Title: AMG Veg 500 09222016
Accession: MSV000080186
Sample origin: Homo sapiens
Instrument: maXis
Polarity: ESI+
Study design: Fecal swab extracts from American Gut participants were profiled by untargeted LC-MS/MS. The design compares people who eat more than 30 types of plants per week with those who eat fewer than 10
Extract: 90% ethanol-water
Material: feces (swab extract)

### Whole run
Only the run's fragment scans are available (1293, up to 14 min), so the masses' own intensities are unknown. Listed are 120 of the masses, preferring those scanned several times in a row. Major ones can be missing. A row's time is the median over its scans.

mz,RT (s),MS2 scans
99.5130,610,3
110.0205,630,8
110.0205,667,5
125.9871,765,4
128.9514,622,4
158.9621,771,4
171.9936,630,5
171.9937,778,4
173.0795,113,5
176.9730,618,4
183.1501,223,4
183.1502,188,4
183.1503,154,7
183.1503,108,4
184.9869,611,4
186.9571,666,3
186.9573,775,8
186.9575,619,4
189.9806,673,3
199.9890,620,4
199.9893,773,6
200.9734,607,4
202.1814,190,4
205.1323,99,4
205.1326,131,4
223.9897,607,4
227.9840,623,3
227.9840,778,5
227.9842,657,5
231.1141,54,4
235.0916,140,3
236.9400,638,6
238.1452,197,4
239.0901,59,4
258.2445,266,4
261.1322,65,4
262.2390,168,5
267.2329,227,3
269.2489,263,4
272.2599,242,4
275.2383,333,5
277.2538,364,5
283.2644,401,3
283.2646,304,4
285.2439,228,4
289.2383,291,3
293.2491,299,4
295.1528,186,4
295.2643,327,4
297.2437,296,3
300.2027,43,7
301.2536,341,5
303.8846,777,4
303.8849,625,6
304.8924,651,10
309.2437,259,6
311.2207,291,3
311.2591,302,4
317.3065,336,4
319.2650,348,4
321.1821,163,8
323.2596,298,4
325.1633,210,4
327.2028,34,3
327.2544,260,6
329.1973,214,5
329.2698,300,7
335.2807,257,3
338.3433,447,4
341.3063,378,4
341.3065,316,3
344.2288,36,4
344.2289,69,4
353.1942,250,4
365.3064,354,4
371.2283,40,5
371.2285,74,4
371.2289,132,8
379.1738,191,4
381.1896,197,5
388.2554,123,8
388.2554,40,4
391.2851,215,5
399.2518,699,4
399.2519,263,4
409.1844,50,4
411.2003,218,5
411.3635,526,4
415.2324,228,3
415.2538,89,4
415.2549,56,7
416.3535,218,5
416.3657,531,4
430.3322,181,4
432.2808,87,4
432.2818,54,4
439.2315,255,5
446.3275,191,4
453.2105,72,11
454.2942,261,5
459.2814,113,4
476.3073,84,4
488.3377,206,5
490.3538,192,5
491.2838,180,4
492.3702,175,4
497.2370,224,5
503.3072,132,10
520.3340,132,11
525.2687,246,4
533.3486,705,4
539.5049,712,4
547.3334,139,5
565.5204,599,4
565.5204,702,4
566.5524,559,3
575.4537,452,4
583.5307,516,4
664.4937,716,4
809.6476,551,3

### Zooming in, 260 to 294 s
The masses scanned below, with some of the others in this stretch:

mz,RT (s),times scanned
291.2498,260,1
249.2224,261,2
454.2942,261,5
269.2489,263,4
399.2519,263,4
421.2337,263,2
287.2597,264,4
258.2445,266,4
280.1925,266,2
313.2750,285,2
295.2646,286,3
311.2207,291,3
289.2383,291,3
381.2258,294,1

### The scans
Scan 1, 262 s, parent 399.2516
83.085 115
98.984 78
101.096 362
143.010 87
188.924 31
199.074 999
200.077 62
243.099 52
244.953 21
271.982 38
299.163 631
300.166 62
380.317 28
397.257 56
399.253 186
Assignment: Likely Tri(butoxyethyl)phosphate, CCCCOCCOP(=O)(OCCOCCCC)OCCOCCCC or a close isomer (C18H39O7P, [M+H]+). Likely class: Organic phosphoric acids and derivatives.
Fragment ions: 83.085 = C6H11+; 98.984 = H4O4P+; 101.096 = C6H13O+; 143.010 = C2H8O5P+; 199.074 = C6H16O5P+; 243.099 = C8H20O6P+; 299.163 = C12H28O6P+; 399.253 = C18H40O7P+ precursor
Candidates for C18H39O7P [M+H]+, with the chance of each: Tri(butoxyethyl)phosphate, CCCCOCCOP(=O)(OCCOCCCC)OCCOCCCC 0.44; something else 0.56

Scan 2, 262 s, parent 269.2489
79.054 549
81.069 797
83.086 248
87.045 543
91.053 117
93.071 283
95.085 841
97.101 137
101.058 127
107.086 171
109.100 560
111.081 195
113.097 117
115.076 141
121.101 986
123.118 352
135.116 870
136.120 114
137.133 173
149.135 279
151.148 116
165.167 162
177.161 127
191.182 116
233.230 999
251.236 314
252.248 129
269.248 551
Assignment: Ion formula C17H33O2+; adduct and structure open.
Fragment ions: 79.054 = C6H7+; 83.086 = C6H11+; 87.045 = C4H7O2+; 95.085 = C7H11+; 97.101 = C7H13+; 107.086 = C8H11+; 111.081 = C7H11O+; 113.097 = C7H13O+; 115.076 = C6H11O2+; 121.101 = C9H13+; 135.116 = C10H15+; 137.133 = C10H17+; 151.148 = C11H19+; 251.236 = C17H31O+ loss of H2O; 269.248 = C17H33O2+ precursor

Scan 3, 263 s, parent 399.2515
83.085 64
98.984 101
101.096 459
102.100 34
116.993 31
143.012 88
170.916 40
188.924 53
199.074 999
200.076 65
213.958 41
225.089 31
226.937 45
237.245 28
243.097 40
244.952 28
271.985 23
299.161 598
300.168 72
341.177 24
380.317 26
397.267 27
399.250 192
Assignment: Tentatively Tri(butoxyethyl)phosphate, CCCCOCCOP(=O)(OCCOCCCC)OCCOCCCC (C18H39O7P, [M+H]+). Likely class: Organic phosphoric acids and derivatives. This scan alone may not settle the call.
Fragment ions: 83.085 = C6H11+; 98.984 = H4O4P+; 101.096 = C6H13O+; 143.012 = C2H8O5P+; 199.074 = C6H16O5P+; 399.250 = C18H40O7P+ precursor
Candidates for C18H39O7P [M+H]+, with the chance of each: Tri(butoxyethyl)phosphate, CCCCOCCOP(=O)(OCCOCCCC)OCCOCCCC 0.61; tris[1-(2-methylpropoxy)ethyl] phosphate, CC(C)COC(C)OP(=O)(OC(C)OCC(C)C)OC(C)OCC(C)C 0.09; something else 0.30

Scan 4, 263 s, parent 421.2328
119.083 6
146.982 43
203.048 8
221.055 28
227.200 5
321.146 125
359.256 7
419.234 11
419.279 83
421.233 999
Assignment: Appears at about the same time as scan 1, and together they fit one molecule, C18H39O7P, as [M+H]+ there and [M+Na]+ here. Tentatively Tri(butoxyethyl)phosphate, CCCCOCCOP(=O)(OCCOCCCC)OCCOCCCC (C18H39O7P, [M+Na]+). Likely class: Organic phosphoric acids and derivatives.
Fragment ions: 146.982 = C2H5NaO4P+; 221.055 = C6H15NaO5P+; 321.146 = C12H27NaO6P+; 421.233 = C18H39NaO7P+ precursor
Candidates for C18H39O7P [M+Na]+, with the chance of each: Tri(butoxyethyl)phosphate, CCCCOCCOP(=O)(OCCOCCCC)OCCOCCCC 0.58; tris[2-(2-methylpropoxy)ethyl] phosphate, CC(C)COCCOP(=O)(OCCOCC(C)C)OCCOCC(C)C 0.12; tris[2-[(2-methylpropan-2-yl)oxy]ethyl] phosphate, CC(C)(C)OCCOP(=O)(OCCOC(C)(C)C)OCCOC(C)(C)C 0.07; something else 0.23

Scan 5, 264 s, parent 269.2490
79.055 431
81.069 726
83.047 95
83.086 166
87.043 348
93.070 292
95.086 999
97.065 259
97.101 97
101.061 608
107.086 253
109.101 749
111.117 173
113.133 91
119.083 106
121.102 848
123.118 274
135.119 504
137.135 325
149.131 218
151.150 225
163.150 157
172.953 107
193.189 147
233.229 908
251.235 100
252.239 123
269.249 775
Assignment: Ion formula probably C17H33O2+. This scan alone may not settle the call.
Fragment ions: 79.055 = C6H7+; 81.069 = C6H9+; 83.086 = C6H11+; 87.043 = C4H7O2+; 93.070 = C7H9+; 95.086 = C7H11+; 97.065 = C6H9O+; 97.101 = C7H13+; 101.061 = C5H9O2+; 107.086 = C8H11+; 109.101 = C8H13+; 111.117 = C8H15+; 113.133 = C8H17+; 121.102 = C9H13+; 123.118 = C9H15+; 269.249 = C17H33O2+ precursor

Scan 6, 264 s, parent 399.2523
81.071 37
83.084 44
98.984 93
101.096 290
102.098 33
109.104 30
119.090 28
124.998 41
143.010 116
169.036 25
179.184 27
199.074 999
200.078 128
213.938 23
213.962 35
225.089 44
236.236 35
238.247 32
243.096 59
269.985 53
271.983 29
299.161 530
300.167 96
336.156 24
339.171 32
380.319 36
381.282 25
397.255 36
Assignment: Tentatively Tri(butoxyethyl)phosphate, CCCCOCCOP(=O)(OCCOCCCC)OCCOCCCC (C18H39O7P, [M+H]+). Likely class: Organic phosphoric acids and derivatives. This scan alone may not settle the call.
Fragment ions: 98.984 = H4O4P+; 101.096 = C6H13O+; 143.010 = C2H8O5P+; 199.074 = C6H16O5P+; 225.089 = C8H18O5P+
Candidates for C18H39O7P [M+H]+, with the chance of each: Tri(butoxyethyl)phosphate, CCCCOCCOP(=O)(OCCOCCCC)OCCOCCCC 0.61; tris[1-(2-methylpropoxy)ethyl] phosphate, CC(C)COC(C)OP(=O)(OC(C)OCC(C)C)OC(C)OCC(C)C 0.09; something else 0.30

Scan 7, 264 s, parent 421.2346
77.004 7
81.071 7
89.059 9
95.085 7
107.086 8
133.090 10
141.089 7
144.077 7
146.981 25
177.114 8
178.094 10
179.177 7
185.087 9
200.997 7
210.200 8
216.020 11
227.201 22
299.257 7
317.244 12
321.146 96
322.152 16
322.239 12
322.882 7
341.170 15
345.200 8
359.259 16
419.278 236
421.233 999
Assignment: Comes out with scan 1, and together they fit one molecule, C18H39O7P, as [M+H]+ there and [M+Na]+ here. So this ion is probably C18H39NaO7P+.

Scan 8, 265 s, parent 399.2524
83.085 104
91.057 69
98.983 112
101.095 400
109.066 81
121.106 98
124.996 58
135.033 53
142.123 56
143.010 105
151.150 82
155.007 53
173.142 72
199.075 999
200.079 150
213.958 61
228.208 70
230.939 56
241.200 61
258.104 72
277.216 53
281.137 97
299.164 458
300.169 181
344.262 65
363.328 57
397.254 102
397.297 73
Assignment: Ion formula probably C18H40O7P+.

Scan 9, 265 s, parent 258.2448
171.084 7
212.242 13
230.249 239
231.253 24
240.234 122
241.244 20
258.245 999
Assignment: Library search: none. No formula scored well. Precursor loses H2O to 240.234, CO to 230.249.

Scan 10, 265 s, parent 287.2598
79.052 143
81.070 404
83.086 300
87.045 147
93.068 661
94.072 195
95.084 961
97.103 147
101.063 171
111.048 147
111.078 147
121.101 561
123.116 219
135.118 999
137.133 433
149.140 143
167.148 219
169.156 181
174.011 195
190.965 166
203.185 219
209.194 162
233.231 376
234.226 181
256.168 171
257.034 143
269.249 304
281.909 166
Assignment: Ion formula probably C17H35O3+. This ion alone may not settle the call. Much of the strong signal is not assigned to this ion.

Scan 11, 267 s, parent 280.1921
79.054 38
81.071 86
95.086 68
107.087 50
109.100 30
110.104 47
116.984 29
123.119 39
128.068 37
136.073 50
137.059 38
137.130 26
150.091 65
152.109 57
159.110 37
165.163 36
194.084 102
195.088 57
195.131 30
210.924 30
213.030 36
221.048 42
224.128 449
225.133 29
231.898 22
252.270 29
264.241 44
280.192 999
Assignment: Likely formula C16H25NO3 ([M+H]+, ion C16H26NO3+).
Fragment ions: 79.054 = C6H7+; 81.071 = C6H9+; 95.086 = C7H11+; 107.087 = C8H11+; 150.091 = C9H12NO+; 224.128 = C12H18NO3+ loss of C4H8; 280.192 = C16H26NO3+ precursor

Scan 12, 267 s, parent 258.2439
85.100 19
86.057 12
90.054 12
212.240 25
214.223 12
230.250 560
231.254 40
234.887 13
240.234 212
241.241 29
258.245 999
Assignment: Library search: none. No formula scored well. Precursor loses H2O to 240.234, CO to 230.250.

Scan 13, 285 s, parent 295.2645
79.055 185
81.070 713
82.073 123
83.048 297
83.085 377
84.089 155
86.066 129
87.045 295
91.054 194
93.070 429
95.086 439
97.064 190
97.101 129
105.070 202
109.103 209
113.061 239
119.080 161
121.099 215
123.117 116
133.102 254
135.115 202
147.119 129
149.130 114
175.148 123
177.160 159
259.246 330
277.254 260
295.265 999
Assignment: Ion formula probably C19H35O2+. This scan alone may not settle the call.

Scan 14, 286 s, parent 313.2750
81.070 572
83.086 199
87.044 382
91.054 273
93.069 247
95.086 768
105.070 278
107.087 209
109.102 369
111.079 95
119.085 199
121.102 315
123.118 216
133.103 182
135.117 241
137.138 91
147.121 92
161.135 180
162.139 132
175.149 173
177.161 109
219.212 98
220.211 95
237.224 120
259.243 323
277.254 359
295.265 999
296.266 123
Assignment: Likely formula C19H36O3 ([M+H]+, ion C19H37O3+).
Fragment ions: 81.070 = C6H9+; 83.086 = C6H11+; 87.044 = C4H7O2+; 91.054 = C7H7+; 93.069 = C7H9+; 95.086 = C7H11+; 105.070 = C8H9+; 107.087 = C8H11+; 119.085 = C9H11+; 121.102 = C9H13+; 123.118 = C9H15+; 135.117 = C10H15+; 219.212 = C16H27+; 259.243 = C19H31+ loss of 3 H2O; 277.254 = C19H33O+ loss of 2 H2O; 295.265 = C19H35O2+ loss of H2O

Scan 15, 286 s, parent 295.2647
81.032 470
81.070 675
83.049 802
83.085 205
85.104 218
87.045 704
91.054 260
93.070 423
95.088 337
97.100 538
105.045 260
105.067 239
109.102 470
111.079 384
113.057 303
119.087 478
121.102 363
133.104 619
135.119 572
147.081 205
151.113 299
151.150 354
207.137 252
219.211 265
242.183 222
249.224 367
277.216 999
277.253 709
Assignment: Elutes with scan 14, and together they fit one molecule, C19H36O3, as [M+H]+ there and [M+H-H2O]+ here. Without that clue: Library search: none. No formula scored well. Precursor loses H2O to 277.253. Fragments with one fitting formula: 121.102 C9H13+, 109.102 C8H13+, 93.070 C7H9+, 91.054 C7H7+, 87.045 C4H7O2+, 81.070 C6H9+. Commonly read as 91.054 (benzyl or tropylium), though other structures fit.

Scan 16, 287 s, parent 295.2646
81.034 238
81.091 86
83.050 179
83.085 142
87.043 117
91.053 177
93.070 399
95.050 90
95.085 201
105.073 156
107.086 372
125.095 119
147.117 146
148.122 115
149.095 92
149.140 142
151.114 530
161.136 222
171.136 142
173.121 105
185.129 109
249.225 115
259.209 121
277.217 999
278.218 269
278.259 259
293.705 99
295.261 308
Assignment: Appears at about the same time as scan 14, and the two masses fit one molecule, C19H36O3, as [M+H]+ there and [M+H-H2O]+ here. So this ion is probably C19H35O2+.

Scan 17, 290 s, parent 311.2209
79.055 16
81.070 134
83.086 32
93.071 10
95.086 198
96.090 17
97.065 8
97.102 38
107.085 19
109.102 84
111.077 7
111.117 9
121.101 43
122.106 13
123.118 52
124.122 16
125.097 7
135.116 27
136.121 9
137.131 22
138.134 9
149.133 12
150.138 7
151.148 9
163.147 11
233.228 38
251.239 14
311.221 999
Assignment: Tentatively Diethylene glycol monolaurate, CCCCCCCCCCCC(=O)OCCOCCO or a related isomer (C16H32O4, [M+Na]+). Likely class: Fatty Acyls. This ion alone may not settle the call.
Fragment ions: 79.055 = C6H7+; 81.070 = C6H9+; 83.086 = C6H11+; 95.086 = C7H11+; 97.102 = C7H13+; 107.085 = C8H11+; 109.102 = C8H13+; 111.117 = C8H15+; 121.101 = C9H13+; 123.118 = C9H15+; 135.116 = C10H15+; 149.133 = C11H17+; 151.148 = C11H19+; 311.221 = C16H32NaO4+ precursor

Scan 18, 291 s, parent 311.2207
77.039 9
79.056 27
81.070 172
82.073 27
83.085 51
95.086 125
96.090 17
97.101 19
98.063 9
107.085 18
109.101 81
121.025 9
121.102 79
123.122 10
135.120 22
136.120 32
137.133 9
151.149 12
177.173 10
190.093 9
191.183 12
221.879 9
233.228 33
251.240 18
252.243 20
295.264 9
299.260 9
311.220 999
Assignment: Tentatively Diethylene glycol monolaurate, CCCCCCCCCCCC(=O)OCCOCCO or a related isomer (C16H32O4, [M+Na]+). Likely class: Fatty Acyls. This ion alone may not settle the call.
Fragment ions: 77.039 = C6H5+; 81.070 = C6H9+; 83.085 = C6H11+; 95.086 = C7H11+; 97.101 = C7H13+; 107.085 = C8H11+; 109.101 = C8H13+; 121.102 = C9H13+; 137.133 = C10H17+; 151.149 = C11H19+; 311.220 = C16H32NaO4+ precursor

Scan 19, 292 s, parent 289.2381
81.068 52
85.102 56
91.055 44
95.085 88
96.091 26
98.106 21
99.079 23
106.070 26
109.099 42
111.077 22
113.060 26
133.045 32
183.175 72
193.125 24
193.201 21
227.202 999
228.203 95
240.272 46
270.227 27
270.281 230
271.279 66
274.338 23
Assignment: Elutes with scan 17, and together they fit one molecule, C16H32O4, as [M+Na]+ there and [M+H]+ here. So this ion is probably C16H33O4+.
Fragment ions: 85.102 = C6H13+; 91.055 = C7H7+; 95.085 = C7H11+; 183.175 = C12H23O+; 227.202 = C14H27O2+ loss of C2H6O2

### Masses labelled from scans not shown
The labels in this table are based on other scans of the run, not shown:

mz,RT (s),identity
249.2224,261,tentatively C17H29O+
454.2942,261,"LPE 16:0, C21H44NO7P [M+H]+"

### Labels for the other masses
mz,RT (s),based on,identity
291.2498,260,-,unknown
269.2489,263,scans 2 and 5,C17H33O2+
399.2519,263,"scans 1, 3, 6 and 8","likely Tri(butoxyethyl)phosphate or an isomer, C18H39O7P [M+H]+, usually a lab contaminant"
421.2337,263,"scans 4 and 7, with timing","probably [M+Na]+ of the molecule that gives 399.2519 (likely Tri(butoxyethyl)phosphate or an isomer), usually a lab contaminant"
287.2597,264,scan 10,tentatively C17H35O3+ (the spectrum may be mixed)
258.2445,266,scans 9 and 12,unknown
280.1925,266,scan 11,probably C16H25NO3 [M+H]+
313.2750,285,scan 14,probably C19H36O3 [M+H]+
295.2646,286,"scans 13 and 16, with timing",probably [M+H-H2O]+ of the molecule that gives 313.2750 (C19H36O3)
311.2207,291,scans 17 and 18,"tentatively Diethylene glycol monolaurate or an isomer, C16H32O4 [M+Na]+, usually a lab contaminant"
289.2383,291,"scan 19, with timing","probably [M+H]+ of the molecule that gives 311.2207 (tentatively Diethylene glycol monolaurate or an isomer), usually a lab contaminant"
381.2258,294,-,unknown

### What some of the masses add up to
- At 263 s, 2 masses probably come from one molecule, likely Tri(butoxyethyl)phosphate or an isomer (C18H39O7P), usually a lab contaminant: 399.2519 [M+H]+ and 421.2337 [M+Na]+.
- At 285 s, 2 masses probably come from one molecule, C19H36O3: 313.2750 [M+H]+ and 295.2646 [M+H-H2O]+.
- At 291 s, 2 masses probably come from one molecule, tentatively Diethylene glycol monolaurate or an isomer (C16H32O4), usually a lab contaminant: 311.2207 [M+Na]+ and 289.2383 [M+H]+.